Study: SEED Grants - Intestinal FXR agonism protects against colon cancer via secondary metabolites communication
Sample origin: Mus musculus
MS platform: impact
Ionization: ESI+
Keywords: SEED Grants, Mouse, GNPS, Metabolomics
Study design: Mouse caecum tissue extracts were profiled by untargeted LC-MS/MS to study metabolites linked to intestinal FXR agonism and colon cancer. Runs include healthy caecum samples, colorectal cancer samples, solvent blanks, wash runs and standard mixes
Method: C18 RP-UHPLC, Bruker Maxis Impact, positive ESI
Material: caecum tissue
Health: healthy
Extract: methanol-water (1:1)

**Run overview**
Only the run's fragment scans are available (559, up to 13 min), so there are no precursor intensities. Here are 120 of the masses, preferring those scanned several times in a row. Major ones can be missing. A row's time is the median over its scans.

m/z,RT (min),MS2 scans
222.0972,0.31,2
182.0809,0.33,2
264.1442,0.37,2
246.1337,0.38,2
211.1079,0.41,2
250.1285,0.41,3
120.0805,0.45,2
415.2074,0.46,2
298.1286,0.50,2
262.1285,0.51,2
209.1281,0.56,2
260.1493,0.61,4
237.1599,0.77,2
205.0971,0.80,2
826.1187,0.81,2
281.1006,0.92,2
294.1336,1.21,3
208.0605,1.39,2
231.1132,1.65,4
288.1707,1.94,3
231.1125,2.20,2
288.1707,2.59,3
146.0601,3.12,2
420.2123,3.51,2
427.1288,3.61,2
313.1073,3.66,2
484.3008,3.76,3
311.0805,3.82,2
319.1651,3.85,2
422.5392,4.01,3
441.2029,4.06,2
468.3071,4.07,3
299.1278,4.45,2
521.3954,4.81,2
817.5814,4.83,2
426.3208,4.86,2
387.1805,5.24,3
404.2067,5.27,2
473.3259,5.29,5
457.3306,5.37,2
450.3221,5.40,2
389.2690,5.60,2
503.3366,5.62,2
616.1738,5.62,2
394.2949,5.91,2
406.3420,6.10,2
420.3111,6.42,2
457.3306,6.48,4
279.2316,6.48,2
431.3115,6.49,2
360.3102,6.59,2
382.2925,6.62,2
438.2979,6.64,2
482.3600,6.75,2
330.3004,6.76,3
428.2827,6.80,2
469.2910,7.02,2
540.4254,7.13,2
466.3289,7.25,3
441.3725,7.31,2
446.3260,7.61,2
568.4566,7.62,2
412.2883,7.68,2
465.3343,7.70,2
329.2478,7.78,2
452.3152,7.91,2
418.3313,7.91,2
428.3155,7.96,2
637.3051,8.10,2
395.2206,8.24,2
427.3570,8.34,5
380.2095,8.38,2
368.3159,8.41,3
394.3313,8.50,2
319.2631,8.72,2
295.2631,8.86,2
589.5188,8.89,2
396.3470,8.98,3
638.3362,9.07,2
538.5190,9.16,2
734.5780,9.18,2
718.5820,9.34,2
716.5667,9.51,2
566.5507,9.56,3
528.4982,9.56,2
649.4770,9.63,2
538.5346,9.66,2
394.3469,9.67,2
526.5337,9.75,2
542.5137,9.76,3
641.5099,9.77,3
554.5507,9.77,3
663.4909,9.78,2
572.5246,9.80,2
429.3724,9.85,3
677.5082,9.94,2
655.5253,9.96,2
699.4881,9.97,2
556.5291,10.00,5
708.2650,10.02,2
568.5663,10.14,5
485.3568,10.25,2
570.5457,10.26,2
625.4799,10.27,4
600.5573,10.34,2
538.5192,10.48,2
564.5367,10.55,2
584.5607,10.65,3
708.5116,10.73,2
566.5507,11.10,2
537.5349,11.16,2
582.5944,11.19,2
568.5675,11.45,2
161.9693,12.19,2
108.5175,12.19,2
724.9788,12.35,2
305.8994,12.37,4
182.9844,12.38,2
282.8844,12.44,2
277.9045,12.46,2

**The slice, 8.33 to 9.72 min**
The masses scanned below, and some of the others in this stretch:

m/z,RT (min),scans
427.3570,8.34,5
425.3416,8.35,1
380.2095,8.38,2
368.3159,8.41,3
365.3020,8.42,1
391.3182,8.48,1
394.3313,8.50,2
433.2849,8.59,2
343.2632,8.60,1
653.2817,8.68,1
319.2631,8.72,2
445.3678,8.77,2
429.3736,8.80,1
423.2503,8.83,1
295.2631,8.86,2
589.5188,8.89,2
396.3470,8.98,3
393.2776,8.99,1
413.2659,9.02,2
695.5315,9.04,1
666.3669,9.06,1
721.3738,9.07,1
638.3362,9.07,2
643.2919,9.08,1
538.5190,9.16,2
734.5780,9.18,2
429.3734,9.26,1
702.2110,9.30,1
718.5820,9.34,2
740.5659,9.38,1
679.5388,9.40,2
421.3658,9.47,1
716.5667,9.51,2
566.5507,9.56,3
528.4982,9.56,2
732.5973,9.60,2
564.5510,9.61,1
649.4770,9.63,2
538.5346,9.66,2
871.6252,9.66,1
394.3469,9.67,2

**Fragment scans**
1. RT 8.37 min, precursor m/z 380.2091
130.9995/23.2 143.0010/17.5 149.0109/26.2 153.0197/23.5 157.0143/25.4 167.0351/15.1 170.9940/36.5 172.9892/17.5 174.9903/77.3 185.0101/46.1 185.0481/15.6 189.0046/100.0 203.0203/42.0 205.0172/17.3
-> Likely metal adduct ion. (p = 0.60)

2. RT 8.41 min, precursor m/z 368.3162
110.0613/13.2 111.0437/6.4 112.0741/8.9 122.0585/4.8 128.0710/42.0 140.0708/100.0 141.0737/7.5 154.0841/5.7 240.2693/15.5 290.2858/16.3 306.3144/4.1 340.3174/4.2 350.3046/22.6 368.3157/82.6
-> The ion is C22H42NO3+. (p = 0.94).
Annotated peaks:
  111.0437 = C6H7O2+
  128.0710 = C6H10NO2+
  140.0708 = C7H10NO2+
  240.2693 = C16H34N+
  306.3144 = C21H40N+ (loss of CH2O3)
  350.3046 = C22H40NO2+ (loss of H2O)
  368.3157 = C22H42NO3+ (precursor)

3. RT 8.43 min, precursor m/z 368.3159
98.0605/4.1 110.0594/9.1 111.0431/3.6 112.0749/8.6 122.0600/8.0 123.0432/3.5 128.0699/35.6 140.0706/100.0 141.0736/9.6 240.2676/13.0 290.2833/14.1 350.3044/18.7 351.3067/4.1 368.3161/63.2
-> The ion is C22H42NO3+. (p = 0.94).
Annotated peaks:
  98.0605 = C5H8NO+
  110.0594 = C6H8NO+
  112.0749 = C6H10NO+
  122.0600 = C7H8NO+
  128.0699 = C6H10NO2+
  140.0706 = C7H10NO2+
  240.2676 = C16H34N+
  290.2833 = C20H36N+ (loss of C2H6O3)
  350.3044 = C22H40NO2+ (loss of H2O)
  368.3161 = C22H42NO3+ (precursor)

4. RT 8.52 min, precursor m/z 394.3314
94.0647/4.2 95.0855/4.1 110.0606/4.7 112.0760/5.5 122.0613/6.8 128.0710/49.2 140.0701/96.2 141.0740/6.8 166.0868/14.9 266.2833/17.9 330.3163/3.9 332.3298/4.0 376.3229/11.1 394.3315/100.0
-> The ion is C24H44NO3+. (p = 0.96).
Annotated peaks:
  94.0647 = C6H8N+
  95.0855 = C7H11+
  110.0606 = C6H8NO+
  112.0760 = C6H10NO+
  128.0710 = C6H10NO2+
  140.0701 = C7H10NO2+
  166.0868 = C9H12NO2+
  266.2833 = C18H36N+
  330.3163 = C23H40N+ (loss of CH2O2 + H2O)
  332.3298 = C23H42N+ (loss of CH2O3)
  394.3315 = C24H44NO3+ (precursor)

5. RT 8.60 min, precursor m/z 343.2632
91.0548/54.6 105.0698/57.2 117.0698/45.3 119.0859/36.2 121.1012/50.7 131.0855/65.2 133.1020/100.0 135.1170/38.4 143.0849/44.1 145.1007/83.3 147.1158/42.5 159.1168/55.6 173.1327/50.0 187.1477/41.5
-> The ion is C23H35O2+. (p = 0.99).
Annotated peaks:
  91.0548 = C7H7+
  105.0698 = C8H9+
  117.0698 = C9H9+
  119.0859 = C9H11+
  121.1012 = C9H13+
  131.0855 = C10H11+
  135.1170 = C10H15+
  143.0849 = C11H11+
  145.1007 = C11H13+
  147.1158 = C11H15+
  159.1168 = C12H15+
  173.1327 = C13H17+
  187.1477 = C14H19+

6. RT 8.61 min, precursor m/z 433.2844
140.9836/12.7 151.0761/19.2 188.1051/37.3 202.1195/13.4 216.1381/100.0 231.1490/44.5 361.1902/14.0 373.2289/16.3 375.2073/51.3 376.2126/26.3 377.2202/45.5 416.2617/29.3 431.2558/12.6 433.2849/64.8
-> Tentatively CCOc1ccc2c(c1)C(C)=CC(C)(C)N2c1cc(OCC)cc2c1NC(C)(C)C=C2C (C28H36N2O2, [M+H]+). A better scan would help confirm this. (p = 0.64).
Chance of each structure for C28H36N2O2 [M+H]+:
  0.64 CCOc1ccc2c(c1)C(C)=CC(C)(C)N2c1cc(OCC)cc2c1NC(C)(C)C=C2C
  0.36 other
Annotated peaks:
  216.1381 = C14H18NO+
  231.1490 = C14H19N2O+
  361.1902 = C23H25N2O2+ (loss of C5H12)
  375.2073 = C24H27N2O2+ (loss of C4H10)
  376.2126 = C24H28N2O2+•
  377.2202 = C24H29N2O2+ (loss of C4H8)
  433.2849 = C28H37N2O2+ (precursor)

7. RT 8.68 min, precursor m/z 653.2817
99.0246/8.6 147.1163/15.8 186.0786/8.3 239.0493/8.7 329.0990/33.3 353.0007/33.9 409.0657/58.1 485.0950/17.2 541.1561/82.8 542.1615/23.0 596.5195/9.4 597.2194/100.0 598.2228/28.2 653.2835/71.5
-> Precursor loses C4H8 to 597.2194. Low-mass fragments fit 147.1163 C11H15+.

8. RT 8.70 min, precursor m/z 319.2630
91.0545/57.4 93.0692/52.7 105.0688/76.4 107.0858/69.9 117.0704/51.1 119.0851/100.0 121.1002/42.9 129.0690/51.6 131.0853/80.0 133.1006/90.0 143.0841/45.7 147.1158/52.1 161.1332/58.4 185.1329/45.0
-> Tentatively the lipid FA 20:4 methyl ester (C21H34O2, [M+H]+). (p = 0.59).
Annotated peaks:
  91.0545 = C7H7+
  93.0692 = C7H9+
  105.0688 = C8H9+
  107.0858 = C8H11+
  117.0704 = C9H9+
  119.0851 = C9H11+
  121.1002 = C9H13+
  129.0690 = C10H9+
  131.0853 = C10H11+
  133.1006 = C10H13+
  147.1158 = C11H15+
  161.1332 = C12H17+

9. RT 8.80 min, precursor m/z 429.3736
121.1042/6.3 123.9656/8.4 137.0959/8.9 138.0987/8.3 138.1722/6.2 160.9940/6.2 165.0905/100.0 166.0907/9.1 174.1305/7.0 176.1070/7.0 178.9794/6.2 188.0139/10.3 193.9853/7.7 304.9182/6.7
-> Ion C29H49O2+, likely [M+H]+ of C29H48O2; structure open. A better scan would help confirm this. (p = 0.73).
Chance of each structure for C29H48O2 [M+H]+:
  0.15 Cc1c(C)c2c(c(C)c1O)CCC(C)(C=CCC(C)CCCC(C)CCCC(C)C)O2
  0.04 Cc1c(C)c2c(c(C)c1O)CCC(C)(CCCC(C)CCCC(C)CCC1CC1C)O2
  0.04 C=C(C)C(CCC(C)CCCC(C)C)CCC1(C)CCc2c(C)c(O)c(C)c(C)c2O1
  0.03 CCCCCCCCCCCCCC=CCC1(C)CCc2c(C)c(O)c(C)c(C)c2O1
  0.74 other
Annotated peaks:
  137.0959 = C9H13O+
  165.0905 = C10H13O2+

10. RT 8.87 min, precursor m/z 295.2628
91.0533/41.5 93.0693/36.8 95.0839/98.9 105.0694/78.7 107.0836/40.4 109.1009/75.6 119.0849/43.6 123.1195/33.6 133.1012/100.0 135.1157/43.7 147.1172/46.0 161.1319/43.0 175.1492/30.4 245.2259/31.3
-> Ion C19H35O2+, likely [M+H]+ of C19H34O2; structure open. (p = 0.83). Class: Fatty Acyls.
Annotated peaks:
  91.0533 = C7H7+
  93.0693 = C7H9+
  105.0694 = C8H9+
  109.1009 = C8H13+
  119.0849 = C9H11+
  133.1012 = C10H13+
  135.1157 = C10H15+
  147.1172 = C11H15+
  161.1319 = C12H17+
  245.2259 = C18H29+

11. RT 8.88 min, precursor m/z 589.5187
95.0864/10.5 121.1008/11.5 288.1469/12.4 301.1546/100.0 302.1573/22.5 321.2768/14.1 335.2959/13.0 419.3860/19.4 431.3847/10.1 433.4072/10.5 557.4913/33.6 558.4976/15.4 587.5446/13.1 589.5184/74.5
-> Ion formula probably C38H69O4+.

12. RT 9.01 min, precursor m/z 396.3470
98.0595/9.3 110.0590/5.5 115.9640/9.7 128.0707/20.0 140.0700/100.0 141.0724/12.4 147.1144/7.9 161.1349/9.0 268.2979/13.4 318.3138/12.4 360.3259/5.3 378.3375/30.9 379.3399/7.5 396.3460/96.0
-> The ion is C24H46NO3+. A better scan would help confirm this. (p = 0.98).
Annotated peaks:
  98.0595 = C5H8NO+
  110.0590 = C6H8NO+
  128.0707 = C6H10NO2+
  140.0700 = C7H10NO2+
  318.3138 = C22H40N+ (loss of C2H6O3)
  360.3259 = C24H42NO+ (loss of 2 H2O)
  378.3375 = C24H44NO2+ (loss of H2O)
  396.3460 = C24H46NO3+ (precursor)

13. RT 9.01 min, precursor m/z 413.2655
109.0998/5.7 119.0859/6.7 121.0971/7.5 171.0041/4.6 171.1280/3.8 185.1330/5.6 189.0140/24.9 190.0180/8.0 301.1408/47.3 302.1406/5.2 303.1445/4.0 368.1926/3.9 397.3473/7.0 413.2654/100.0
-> Tentatively Dioctyl Phthalate, CCCCCCCCOC(=O)c1ccccc1C(=O)OCCCCCCCC or a related isomer (C24H38O4, [M+Na]+). (p = 0.58). Class: Benzene and substituted derivatives.
Annotated peaks:
  119.0859 = C9H11+
  185.1330 = C14H17+
  301.1408 = C16H22NaO4+
  413.2654 = C24H38NaO4+ (precursor)

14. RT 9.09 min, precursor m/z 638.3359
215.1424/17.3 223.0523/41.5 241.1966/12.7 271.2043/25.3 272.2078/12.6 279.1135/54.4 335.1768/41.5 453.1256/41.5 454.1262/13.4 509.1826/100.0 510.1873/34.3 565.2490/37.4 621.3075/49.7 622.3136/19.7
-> Tentatively CC(C)(C)c1ccc(OP2OCC3(CO2)COP(=O)(Oc2ccc(C(C)(C)C)cc2C(C)(C)C)OC3)c(C(C)(C)C)c1 (C33H50O7P2, [M+NH4]+). (p = 0.52).
Chance of each structure for C33H50O7P2 [M+NH4]+:
  0.52 CC(C)(C)c1ccc(OP2OCC3(CO2)COP(=O)(Oc2ccc(C(C)(C)C)cc2C(C)(C)C)OC3)c(C(C)(C)C)c1
  0.48 other
Annotated peaks:
  215.1424 = C15H19O+
  223.0523 = C11H12O3P+
  271.2043 = C19H27O+
  279.1135 = C15H20O3P+
  335.1768 = C19H28O3P+
  509.1826 = C25H35O7P2+
  565.2490 = C29H43O7P2+ (loss of C4H11N)
  621.3075 = C33H51O7P2+ (loss of NH3)

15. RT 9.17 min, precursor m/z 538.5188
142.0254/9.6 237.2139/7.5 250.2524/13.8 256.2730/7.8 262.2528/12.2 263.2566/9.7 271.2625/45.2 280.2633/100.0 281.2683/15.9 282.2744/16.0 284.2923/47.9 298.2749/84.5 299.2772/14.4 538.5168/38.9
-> Likely the lipid Cer 34:1;O2 (C34H67NO3, [M+H]+). (p = 0.79).
Annotated peaks:
  250.2524 = C17H32N+
  262.2528 = C18H32N+
  271.2625 = C17H35O2+
  280.2633 = C18H34NO+
  298.2749 = C18H36NO2+
  538.5168 = C34H68NO3+ (precursor)

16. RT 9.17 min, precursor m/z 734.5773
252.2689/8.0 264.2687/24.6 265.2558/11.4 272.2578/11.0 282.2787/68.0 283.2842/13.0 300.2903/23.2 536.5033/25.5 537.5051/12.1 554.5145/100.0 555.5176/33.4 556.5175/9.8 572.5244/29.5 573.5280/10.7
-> Ion C40H80NO10+, likely [M+H]+ of C40H79NO10; structure open. (p = 0.96). Class: Sphingolipids.
Annotated peaks:
  252.2689 = C17H34N+
  264.2687 = C18H34N+
  272.2578 = C16H34NO2+
  282.2787 = C18H36NO+
  300.2903 = C18H38NO2+
  536.5033 = C34H66NO3+
  554.5145 = C34H68NO4+
  572.5244 = C34H70NO5+

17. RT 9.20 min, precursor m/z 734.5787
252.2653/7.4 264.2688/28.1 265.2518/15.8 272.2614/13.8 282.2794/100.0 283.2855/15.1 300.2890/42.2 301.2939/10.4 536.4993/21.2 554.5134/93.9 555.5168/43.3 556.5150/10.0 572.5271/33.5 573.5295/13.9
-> Ion C40H80NO10+, likely [M+H]+ of C40H79NO10; structure open. (p = 0.95). Class: Sphingolipids.
Annotated peaks:
  264.2688 = C18H34N+
  265.2518 = C18H33O+
  282.2794 = C18H36NO+
  300.2890 = C18H38NO2+
  554.5134 = C34H68NO4+

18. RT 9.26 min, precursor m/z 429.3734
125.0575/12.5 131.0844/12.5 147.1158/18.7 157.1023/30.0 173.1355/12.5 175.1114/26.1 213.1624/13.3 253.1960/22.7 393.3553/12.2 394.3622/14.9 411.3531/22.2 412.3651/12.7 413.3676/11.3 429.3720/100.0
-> Ion formula probably C29H49O2+. A better scan would help confirm this.

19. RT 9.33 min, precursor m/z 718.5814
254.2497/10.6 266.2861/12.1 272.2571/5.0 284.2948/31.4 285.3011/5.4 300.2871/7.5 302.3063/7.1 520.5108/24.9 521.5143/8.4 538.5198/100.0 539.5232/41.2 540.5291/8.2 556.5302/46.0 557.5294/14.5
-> Likely the lipid HexCer 34:0;O3 (C40H79NO9, [M+H]+). (p = 0.76).
Annotated peaks:
  272.2571 = C16H34NO2+
  284.2948 = C18H38NO+
  302.3063 = C18H40NO2+
  538.5198 = C34H68NO3+
  556.5302 = C34H70NO4+
  557.5294 = C38H69O2+

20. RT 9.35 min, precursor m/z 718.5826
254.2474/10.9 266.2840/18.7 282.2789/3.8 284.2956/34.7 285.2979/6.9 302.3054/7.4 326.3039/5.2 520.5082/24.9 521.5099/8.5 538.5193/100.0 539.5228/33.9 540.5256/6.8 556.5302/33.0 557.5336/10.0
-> Likely the lipid HexCer 34:0;O3 (C40H79NO9, [M+H]+). (p = 0.76).
Annotated peaks:
  254.2474 = C16H32NO+
  266.2840 = C18H36N+
  284.2956 = C18H38NO+
  302.3054 = C18H40NO2+
  326.3039 = C20H40NO2+
  520.5082 = C34H66NO2+
  538.5193 = C34H68NO3+
  556.5302 = C34H70NO4+

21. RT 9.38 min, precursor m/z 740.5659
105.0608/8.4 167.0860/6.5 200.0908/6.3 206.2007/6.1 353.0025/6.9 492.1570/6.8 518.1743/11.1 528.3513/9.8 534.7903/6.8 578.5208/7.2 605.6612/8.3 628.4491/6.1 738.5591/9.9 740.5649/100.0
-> Comes out with scan 19, and together they fit one molecule, C40H79NO9, as [M+H]+ there and [M+Na]+ here. That would make the ion C40H79NNaO9+.

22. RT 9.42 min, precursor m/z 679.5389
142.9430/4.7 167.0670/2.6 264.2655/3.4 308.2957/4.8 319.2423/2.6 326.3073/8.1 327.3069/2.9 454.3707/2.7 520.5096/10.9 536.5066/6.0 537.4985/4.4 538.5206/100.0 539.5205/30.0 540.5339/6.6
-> [M+H]+ of PE-Cer 34:0;O3, C36H75N2O7P. (p = 0.92).
Annotated peaks:
  308.2957 = C20H38NO+
  520.5096 = C34H66NO2+
  537.4985 = C33H65N2O3+
  538.5206 = C34H68NO3+
  540.5339 = C34H70NO3+

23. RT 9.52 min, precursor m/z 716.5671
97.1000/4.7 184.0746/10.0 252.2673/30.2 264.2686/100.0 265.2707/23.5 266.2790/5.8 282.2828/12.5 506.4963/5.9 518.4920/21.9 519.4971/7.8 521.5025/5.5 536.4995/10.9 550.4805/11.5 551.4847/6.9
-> Likely the lipid HexCer 34:1;O3 (C40H77NO9, [M+H]+). A better scan would help confirm this. (p = 0.71).
Annotated peaks:
  184.0746 = C12H10NO+
  252.2673 = C17H34N+
  264.2686 = C18H34N+
  518.4920 = C34H64NO2+
  550.4805 = C34H64NO4+

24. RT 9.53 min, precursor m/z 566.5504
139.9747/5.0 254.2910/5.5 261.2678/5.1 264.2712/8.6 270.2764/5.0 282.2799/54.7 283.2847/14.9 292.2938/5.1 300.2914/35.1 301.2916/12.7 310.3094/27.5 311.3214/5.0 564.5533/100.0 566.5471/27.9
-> Ion formula probably C36H72NO3+.

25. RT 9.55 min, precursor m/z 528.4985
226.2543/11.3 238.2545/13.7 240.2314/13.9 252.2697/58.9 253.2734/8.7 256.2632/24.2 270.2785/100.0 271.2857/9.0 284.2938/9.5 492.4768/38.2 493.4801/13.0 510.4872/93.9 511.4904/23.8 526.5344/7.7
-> Ion C32H66NO4+, likely [M+H]+ of C32H65NO4; structure open. (p = 0.96). Class: Sphingolipids.
Annotated peaks:
  240.2314 = C15H30NO+
  256.2632 = C16H34NO+
  270.2785 = C17H36NO+
  284.2938 = C18H38NO+
  492.4768 = C32H62NO2+ (loss of 2 H2O)
  510.4872 = C32H64NO3+ (loss of H2O)

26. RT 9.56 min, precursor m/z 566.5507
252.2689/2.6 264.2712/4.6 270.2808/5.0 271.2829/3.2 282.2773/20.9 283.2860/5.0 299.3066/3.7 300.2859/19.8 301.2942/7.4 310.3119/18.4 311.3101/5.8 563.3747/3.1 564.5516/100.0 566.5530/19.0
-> Ion formula probably C36H72NO3+.

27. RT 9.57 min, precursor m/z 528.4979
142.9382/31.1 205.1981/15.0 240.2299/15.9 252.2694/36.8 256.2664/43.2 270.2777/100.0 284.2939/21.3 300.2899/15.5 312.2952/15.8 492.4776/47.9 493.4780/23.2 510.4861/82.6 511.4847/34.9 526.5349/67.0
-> Ion formula probably C32H66NO4+. A better scan would help confirm this.

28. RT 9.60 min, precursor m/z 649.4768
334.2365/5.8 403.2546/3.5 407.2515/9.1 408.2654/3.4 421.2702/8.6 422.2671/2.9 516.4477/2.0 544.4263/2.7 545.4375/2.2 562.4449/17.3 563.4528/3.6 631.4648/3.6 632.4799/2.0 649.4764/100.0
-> Ion C35H66N2NaO7+, likely [M+Na]+ of C35H66N2O7; structure open. (p = 0.92). Class: Carboxylic acids and derivatives. A better scan would help confirm this.
Chance of each structure for C35H66N2O7 [M+Na]+:
  0.08 CCCCCCCCCCCCCCC(=O)OC(CCCCCCC)CCCCCCC(=O)NCC(=O)NC(CO)C(=O)O
  0.06 CC(C)CCCCCCCCCCCC(=O)OC(CCCCCCCCCC(C)C)CC(=O)NCC(=O)NC(CO)C(=O)O (in silico)
  0.06 NAGlySer 14:0/16:0, CCCCCCCCCCCCCC(=O)OC(CCCCCCCC)CCCCCCC(=O)NCC(=O)NC(CO)C(=O)O
  0.04 CC(C)CCCCCCCCCCC(=O)OC(CCCCCCCCCCC(C)C)CC(=O)NCC(=O)NC(CO)C(=O)O (in silico)
  0.76 other
Annotated peaks:
  403.2546 = C21H36N2NaO4+
  407.2515 = C20H36N2NaO5+
  545.4375 = C31H61O7+
  631.4648 = C35H64N2NaO6+ (loss of H2O)
  649.4764 = C35H66N2NaO7+ (precursor)

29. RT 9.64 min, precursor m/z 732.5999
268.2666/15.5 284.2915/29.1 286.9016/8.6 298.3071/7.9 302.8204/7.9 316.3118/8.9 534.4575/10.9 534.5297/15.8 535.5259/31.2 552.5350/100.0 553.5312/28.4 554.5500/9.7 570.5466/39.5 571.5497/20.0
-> Ion C41H82NO9+, likely [M+H]+ of C41H81NO9; structure open. A better scan would help confirm this. (p = 0.72).
Annotated peaks:
  552.5350 = C35H70NO3+
  553.5312 = C39H69O+
  554.5500 = C35H72NO3+
  570.5466 = C35H72NO4+

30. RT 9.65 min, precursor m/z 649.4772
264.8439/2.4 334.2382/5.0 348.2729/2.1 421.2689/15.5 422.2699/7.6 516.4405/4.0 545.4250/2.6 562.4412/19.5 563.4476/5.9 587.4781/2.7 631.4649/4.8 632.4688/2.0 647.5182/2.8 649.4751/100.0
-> The ion is C35H66N2NaO7+. A better scan would help confirm this.

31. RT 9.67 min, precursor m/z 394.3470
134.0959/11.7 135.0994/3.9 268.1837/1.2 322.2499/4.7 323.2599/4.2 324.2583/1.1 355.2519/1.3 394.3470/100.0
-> Ion C28H44N+, likely [M+H]+ of C28H43N; structure open. A better scan would help confirm this. (p = 0.91).
Annotated peaks:
  134.0959 = C9H12N+
  323.2599 = C23H33N+•
  394.3470 = C28H44N+ (precursor)

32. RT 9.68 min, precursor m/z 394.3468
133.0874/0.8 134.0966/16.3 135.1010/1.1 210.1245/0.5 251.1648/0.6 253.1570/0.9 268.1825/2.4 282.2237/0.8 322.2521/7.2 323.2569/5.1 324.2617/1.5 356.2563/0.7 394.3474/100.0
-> [M+H]+ of C28H43N, probably DODPA, CC(C)(C)CC(C)(C)c1ccc(Nc2ccc(C(C)(C)CC(C)(C)C)cc2)cc1. (p = 0.72). Class: Benzene and substituted derivatives. A better scan would help confirm this.
Chance of each structure for C28H43N [M+H]+:
  0.72 DODPA, CC(C)(C)CC(C)(C)c1ccc(Nc2ccc(C(C)(C)CC(C)(C)C)cc2)cc1
  0.05 CCC(C)CC(C)(C)c1ccc(Nc2ccc(C(C)(C)CC(C)(C)C)cc2)cc1
  0.23 other
Annotated peaks:
  134.0966 = C9H12N+
  322.2521 = C23H32N+ (piece *C(C)(C)c1ccc(Nc2ccc(C(C)(C)CC(C)(C)C)cc2)cc1)
  394.3474 = C28H44N+ (precursor)

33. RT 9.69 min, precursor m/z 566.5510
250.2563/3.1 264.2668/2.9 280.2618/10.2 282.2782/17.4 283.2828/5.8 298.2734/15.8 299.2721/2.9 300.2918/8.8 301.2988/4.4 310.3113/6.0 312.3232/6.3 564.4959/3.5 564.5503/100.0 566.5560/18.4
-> Ion formula probably C36H72NO3+. A better scan would help confirm this.

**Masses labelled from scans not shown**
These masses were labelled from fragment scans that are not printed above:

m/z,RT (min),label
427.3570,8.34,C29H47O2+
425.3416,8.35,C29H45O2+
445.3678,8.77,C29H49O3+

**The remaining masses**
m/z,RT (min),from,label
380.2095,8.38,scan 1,probably a metal adduct ion
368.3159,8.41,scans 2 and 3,C22H42NO3+
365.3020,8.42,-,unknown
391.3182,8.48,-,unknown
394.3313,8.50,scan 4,C24H44NO3+
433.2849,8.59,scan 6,"tentatively CCOc1ccc2c(c1)C(C)=CC(C)(C)N2c1cc(OCC)cc2c1NC(C)(C)C=C2C, C28H36N2O2 [M+H]+, usually a lab contaminant"
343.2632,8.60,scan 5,C23H35O2+
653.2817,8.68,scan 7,unknown
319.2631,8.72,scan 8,"tentatively FA 20:4 methyl ester, C21H34O2 [M+H]+"
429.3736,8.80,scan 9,probably C29H48O2 [M+H]+
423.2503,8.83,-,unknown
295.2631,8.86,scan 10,probably C19H34O2 [M+H]+
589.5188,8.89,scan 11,tentatively C38H69O4+
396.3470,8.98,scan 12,probably C24H46NO3+
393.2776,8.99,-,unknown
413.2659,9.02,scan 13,"tentatively Dioctyl Phthalate or an isomer, C24H38O4 [M+Na]+, usually a lab contaminant"
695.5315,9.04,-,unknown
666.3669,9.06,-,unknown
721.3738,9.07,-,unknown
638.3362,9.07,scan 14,"tentatively CC(C)(C)c1ccc(OP2OCC3(CO2)COP(=O)(Oc2ccc(C(C)(C)C)cc2C(C)(C)C)OC3)c(C(C)(C)C)c1, C33H50O7P2 [M+NH4]+, usually a lab contaminant"
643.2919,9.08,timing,"probably [M+Na]+ of the molecule that gives 638.3362 (C33H50O7P2), usually a lab contaminant"
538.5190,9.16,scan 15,"likely Cer 34:1;O2, C34H67NO3 [M+H]+"
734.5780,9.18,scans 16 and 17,probably C40H79NO10 [M+H]+
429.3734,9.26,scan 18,tentatively C29H49O2+
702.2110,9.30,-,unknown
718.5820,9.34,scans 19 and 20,"likely HexCer 34:0;O3, C40H79NO9 [M+H]+"
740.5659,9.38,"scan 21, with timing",probably [M+Na]+ of the molecule that gives 718.5820 (likely HexCer 34:0;O3)
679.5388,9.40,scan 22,"PE-Cer 34:0;O3, C36H75N2O7P [M+H]+"
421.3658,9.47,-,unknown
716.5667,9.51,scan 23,"likely HexCer 34:1;O3, C40H77NO9 [M+H]+"
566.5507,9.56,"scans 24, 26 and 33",tentatively C36H72NO3+
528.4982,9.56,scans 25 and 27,probably C32H65NO4 [M+H]+
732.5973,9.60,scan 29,probably C41H81NO9 [M+H]+
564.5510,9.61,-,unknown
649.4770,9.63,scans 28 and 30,probably C35H66N2O7 [M+Na]+
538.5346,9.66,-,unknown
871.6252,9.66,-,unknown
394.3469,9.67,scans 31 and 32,"likely DODPA, C28H43N [M+H]+, usually a lab contaminant"

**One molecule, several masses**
- At 9.07 min, 2 masses probably come from one molecule, tentatively CC(C)(C)c1ccc(OP2OCC3(CO2)COP(=O)(Oc2ccc(C(C)(C)C)cc2C(C)(C)C)OC3)c(C(C)(C)C)c1 (C33H50O7P2), usually a lab contaminant: 638.3362 [M+NH4]+ and 643.2919 [M+Na]+.
- At 9.34 min, 2 masses probably come from one molecule, likely HexCer 34:0;O3 (C40H79NO9): 718.5820 [M+H]+ and 740.5659 [M+Na]+.